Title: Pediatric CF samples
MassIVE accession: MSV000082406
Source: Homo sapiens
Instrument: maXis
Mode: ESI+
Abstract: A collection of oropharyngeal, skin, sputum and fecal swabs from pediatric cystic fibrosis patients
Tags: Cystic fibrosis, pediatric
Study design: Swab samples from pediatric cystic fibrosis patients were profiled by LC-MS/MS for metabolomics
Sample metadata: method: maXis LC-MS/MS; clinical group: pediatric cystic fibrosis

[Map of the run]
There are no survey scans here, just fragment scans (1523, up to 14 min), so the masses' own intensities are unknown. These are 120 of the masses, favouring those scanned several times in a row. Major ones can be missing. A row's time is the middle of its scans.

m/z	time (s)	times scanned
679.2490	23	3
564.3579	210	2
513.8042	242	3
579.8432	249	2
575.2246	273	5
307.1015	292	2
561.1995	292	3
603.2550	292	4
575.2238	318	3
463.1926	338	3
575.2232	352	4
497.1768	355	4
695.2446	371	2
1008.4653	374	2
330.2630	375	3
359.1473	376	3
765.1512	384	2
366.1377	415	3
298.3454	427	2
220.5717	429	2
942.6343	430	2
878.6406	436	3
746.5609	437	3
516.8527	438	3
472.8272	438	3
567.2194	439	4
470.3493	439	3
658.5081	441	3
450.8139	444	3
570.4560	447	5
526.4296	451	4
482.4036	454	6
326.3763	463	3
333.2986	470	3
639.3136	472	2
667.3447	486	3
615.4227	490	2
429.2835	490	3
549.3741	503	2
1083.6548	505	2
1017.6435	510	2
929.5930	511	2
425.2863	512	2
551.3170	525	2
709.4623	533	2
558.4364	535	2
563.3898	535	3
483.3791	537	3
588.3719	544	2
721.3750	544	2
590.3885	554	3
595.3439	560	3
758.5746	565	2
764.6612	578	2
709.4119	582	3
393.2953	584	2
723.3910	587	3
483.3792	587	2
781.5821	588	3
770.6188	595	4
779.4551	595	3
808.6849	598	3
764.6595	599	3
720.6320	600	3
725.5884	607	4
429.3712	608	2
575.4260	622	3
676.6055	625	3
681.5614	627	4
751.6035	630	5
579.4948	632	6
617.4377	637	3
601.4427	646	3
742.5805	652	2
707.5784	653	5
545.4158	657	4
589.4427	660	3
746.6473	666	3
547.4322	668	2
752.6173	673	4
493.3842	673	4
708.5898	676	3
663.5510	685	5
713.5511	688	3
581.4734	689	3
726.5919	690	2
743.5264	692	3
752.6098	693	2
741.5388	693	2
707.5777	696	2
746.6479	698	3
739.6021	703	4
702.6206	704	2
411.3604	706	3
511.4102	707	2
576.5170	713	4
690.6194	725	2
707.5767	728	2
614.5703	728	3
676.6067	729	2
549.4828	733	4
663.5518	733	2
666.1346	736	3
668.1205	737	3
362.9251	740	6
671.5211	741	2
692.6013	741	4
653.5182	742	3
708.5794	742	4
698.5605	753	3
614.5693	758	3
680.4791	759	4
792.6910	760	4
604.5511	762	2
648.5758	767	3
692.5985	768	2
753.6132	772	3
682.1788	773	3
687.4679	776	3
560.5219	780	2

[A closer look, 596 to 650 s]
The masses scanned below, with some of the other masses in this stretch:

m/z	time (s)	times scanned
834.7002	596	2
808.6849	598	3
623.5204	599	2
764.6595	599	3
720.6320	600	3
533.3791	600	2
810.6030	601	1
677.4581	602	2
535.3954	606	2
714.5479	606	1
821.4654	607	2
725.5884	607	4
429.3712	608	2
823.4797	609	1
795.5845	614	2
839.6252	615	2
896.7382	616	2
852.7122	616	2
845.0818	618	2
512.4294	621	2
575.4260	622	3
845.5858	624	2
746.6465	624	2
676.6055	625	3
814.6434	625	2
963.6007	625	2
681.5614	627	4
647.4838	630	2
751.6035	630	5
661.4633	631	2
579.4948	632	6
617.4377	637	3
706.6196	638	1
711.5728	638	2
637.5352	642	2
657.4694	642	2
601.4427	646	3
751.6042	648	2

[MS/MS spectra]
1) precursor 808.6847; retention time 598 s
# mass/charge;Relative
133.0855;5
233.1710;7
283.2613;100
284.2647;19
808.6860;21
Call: [M+NH4]+ of C45H90O10; a weak lead is CCCCCCCCCCCCCCCC(=O)OCCOCCOCCOCCOCCOCCOCCOCCOCCCCCCCCCCCCC or something close to it. A better scan would help confirm this. Confidence 0.70.

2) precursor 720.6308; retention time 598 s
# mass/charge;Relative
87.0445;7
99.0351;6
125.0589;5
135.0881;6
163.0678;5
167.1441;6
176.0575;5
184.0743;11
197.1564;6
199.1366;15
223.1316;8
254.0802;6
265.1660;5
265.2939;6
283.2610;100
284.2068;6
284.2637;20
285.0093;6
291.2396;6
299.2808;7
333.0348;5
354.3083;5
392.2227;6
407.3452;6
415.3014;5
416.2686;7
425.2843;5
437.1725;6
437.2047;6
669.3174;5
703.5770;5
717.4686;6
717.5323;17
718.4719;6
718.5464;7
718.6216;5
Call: Ion formula probably C41H86NO8+. A better scan would help confirm this. Confidence 0.72.
Possible structures for C41H82O8 [M+NH4]+ (probability): 40% CCCCCCCCCCCCCCCC(=O)OCCOCCOCCOCCOCCOCCOCCCCCCCCCCCCC; 60% not listed

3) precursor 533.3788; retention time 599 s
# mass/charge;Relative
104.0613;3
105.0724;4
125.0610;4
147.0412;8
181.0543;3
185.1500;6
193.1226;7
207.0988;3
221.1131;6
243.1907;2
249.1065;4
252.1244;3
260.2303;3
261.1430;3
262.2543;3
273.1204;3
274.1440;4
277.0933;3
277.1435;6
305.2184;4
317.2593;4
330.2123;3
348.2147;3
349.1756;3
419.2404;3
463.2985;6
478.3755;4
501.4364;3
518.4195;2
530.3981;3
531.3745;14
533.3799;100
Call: Ion formula probably C30H54NaO6+. This ion alone may not settle the call.

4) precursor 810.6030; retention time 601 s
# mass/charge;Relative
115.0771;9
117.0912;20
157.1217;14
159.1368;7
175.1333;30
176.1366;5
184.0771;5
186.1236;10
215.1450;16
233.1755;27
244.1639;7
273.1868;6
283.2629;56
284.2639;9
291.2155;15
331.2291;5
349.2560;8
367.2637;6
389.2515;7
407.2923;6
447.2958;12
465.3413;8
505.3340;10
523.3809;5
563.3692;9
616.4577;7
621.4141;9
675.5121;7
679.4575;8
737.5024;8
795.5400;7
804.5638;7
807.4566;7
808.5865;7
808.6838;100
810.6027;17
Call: Ion formula probably C46H85NO8P+. A better scan would help confirm this. Confidence 0.74.

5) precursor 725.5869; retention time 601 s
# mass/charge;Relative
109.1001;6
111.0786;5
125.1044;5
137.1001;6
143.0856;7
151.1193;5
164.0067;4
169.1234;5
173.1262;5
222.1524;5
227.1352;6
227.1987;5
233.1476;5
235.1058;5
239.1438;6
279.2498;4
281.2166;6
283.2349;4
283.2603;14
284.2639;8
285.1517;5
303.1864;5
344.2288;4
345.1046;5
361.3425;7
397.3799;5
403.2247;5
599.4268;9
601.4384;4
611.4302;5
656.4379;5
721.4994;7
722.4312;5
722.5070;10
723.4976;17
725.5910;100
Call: Ion formula probably C41H82NaO8+. This ion alone may not settle the call.

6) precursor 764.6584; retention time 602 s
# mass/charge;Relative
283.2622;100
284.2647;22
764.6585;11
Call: Ion formula probably C43H90NO9+. Confidence 0.66.
Possible structures for C43H86O9 [M+NH4]+ (probability): 48% CCCCCCCCCCCCCCCC(=O)OCCOCCOCCOCCOCCOCCOCCOCCCCCCCCCCCCC; 52% not listed

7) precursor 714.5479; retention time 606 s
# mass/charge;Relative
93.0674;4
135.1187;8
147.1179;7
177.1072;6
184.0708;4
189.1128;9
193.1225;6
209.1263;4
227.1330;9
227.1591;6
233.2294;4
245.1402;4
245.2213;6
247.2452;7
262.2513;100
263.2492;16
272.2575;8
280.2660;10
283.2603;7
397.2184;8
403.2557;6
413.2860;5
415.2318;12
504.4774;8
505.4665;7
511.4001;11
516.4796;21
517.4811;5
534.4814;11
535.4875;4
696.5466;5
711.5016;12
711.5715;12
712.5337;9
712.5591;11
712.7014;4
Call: Likely the lipid HexCer 34:2;O3 (C40H75NO9, [M+H]+). Confidence 0.76.

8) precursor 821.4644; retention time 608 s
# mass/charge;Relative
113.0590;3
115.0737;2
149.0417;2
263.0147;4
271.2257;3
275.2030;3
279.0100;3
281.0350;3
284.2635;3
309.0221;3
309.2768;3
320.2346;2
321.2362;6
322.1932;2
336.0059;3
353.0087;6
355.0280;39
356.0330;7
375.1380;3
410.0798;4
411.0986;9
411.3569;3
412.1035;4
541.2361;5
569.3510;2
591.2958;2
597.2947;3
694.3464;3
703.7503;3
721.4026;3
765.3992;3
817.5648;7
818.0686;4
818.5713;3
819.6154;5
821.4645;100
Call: Ion formula probably C42H70NaO14+. A better scan would help confirm this. Confidence 0.76.

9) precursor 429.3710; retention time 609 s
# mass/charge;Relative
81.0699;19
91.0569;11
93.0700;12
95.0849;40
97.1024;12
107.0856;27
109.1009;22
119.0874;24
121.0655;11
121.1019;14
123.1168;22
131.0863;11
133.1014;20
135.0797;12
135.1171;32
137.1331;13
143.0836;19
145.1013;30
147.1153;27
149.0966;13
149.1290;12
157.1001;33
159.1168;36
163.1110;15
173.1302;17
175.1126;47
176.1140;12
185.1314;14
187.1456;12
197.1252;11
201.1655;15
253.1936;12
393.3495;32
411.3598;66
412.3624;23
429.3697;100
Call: Mass differences fit H2O to 411.3598, 2 H2O to 393.3495. Assigned ions: 411.3598 C29H47O+, 159.1168 C12H15+, 157.1001 C12H13+, 95.0849 C7H11+. Ion C29H49O2+, likely [M+H]+ of C29H48O2; structure open. Confidence 0.86. Class: Steroids and steroid derivatives.
Possible structures for C29H48O2 [M+H]+ (probability): 24% CCC(CCC(C)C1CCC2C3C(=O)C=C4CC(O)CCC4(C)C3CCC12C)C(C)C; 10% 6alpha-hydroxystigmast-4-en-3-one, CCC(CCC(C)C1CCC2C3CC(O)C4=CC(=O)CCC4(C)C3CCC12C)C(C)C; 5% CCC(CCC(C)C1CCC2C3C(C=O)=C4CC(O)CCC4(C)C3CCC12C)C(C)C; 61% not listed

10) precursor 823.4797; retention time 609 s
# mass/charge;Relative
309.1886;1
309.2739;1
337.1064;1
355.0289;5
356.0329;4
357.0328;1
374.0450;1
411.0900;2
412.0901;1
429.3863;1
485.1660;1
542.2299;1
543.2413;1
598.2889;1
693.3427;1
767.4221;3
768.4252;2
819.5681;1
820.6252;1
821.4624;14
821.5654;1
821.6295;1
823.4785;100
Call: Ion formula probably C42H72NaO14+. A better scan would help confirm this.

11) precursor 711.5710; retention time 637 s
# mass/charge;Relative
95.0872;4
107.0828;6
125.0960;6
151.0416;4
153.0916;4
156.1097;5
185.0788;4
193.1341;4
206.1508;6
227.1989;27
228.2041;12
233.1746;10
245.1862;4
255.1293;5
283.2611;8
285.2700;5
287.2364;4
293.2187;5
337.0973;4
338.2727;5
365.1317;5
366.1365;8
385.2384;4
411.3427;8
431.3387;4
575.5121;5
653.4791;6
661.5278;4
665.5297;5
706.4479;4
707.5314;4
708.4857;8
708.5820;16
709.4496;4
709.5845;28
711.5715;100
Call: Mass differences fit C2H6O to 665.5297. Small ions: 125.0960 C8H13O+.

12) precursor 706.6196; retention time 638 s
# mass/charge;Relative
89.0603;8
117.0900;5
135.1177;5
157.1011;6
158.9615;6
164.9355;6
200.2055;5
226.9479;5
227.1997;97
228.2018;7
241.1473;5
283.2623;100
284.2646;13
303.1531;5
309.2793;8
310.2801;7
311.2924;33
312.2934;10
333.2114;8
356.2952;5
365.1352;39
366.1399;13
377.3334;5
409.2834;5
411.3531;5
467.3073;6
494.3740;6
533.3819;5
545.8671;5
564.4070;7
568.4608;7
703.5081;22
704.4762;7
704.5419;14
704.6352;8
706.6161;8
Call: Small ions: 157.1011 C12H13+, 89.0603 C4H9O2+.

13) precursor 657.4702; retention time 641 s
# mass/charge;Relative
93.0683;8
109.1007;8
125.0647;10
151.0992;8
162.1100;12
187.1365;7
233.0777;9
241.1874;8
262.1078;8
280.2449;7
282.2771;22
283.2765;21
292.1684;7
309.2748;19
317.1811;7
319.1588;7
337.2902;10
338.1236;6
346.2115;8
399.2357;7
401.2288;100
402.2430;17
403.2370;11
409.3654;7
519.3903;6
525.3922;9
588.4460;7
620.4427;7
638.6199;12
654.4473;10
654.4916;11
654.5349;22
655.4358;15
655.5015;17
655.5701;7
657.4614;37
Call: Ion formula probably C40H65O7+. A better scan would help confirm this.

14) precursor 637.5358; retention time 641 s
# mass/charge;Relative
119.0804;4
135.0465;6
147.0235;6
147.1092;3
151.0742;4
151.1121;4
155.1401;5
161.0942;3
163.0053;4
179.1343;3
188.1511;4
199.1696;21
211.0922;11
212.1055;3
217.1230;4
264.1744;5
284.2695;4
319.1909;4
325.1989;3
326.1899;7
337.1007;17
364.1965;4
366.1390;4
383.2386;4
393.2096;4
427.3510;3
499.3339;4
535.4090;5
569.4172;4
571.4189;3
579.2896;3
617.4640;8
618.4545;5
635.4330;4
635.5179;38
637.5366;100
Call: Ion formula probably C39H73O6+. A better scan would help confirm this.

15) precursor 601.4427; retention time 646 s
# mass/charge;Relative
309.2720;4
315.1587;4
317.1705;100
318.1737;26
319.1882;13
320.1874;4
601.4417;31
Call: Ion formula probably C37H61O6+. A better scan would help confirm this. Much of the strong signal is not assigned to this ion.

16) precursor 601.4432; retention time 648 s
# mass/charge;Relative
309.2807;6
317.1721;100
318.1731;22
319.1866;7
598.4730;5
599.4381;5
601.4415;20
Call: Ion formula probably C37H61O6+. A better scan would help confirm this.

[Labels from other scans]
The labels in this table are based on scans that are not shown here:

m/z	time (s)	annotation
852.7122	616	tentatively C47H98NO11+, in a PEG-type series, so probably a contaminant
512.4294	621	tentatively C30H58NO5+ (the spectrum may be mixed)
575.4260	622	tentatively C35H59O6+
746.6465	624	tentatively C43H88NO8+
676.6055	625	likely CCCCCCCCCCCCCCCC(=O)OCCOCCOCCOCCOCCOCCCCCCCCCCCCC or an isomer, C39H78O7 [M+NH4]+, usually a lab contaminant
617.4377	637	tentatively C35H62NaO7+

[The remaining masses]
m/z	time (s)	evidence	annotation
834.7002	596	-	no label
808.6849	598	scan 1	tentatively CCCCCCCCCCCCCCCC(=O)OCCOCCOCCOCCOCCOCCOCCOCCOCCCCCCCCCCCCC or an isomer, C45H90O10 [M+NH4]+, usually a lab contaminant
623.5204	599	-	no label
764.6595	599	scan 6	tentatively C43H90NO9+, in a PEG-type series, so probably a contaminant
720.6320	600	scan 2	tentatively C41H86NO8+, in a PEG-type series, so probably a contaminant
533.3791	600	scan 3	tentatively C30H54NaO6+
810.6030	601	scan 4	tentatively C46H85NO8P+
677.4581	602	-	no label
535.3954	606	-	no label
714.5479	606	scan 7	likely HexCer 34:2;O3, C40H75NO9 [M+H]+
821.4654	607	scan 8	tentatively C42H70NaO14+
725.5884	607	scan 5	tentatively C41H82NaO8+
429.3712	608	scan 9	probably C29H48O2 [M+H]+
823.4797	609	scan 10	tentatively C42H72NaO14+
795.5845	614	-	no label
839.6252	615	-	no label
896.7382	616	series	likely an ethoxylated polymer, one of a series 44.026 Da apart in neutral mass
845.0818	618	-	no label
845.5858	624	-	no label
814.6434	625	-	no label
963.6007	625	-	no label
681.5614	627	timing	probably [M+Na]+ of the molecule that gives 676.6055 (C39H78O7), usually a lab contaminant
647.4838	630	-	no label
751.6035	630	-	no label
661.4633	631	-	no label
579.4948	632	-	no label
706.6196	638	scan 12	no label
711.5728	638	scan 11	no label
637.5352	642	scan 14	tentatively C39H73O6+
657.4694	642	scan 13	tentatively C40H65O7+
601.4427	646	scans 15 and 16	tentatively C37H61O6+ (the spectrum may be mixed)
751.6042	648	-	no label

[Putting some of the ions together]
- At 625 s, 2 masses probably come from one molecule, likely CCCCCCCCCCCCCCCC(=O)OCCOCCOCCOCCOCCOCCCCCCCCCCCCC or an isomer (C39H78O7), usually a lab contaminant: 676.6055 [M+NH4]+ and 681.5614 [M+Na]+.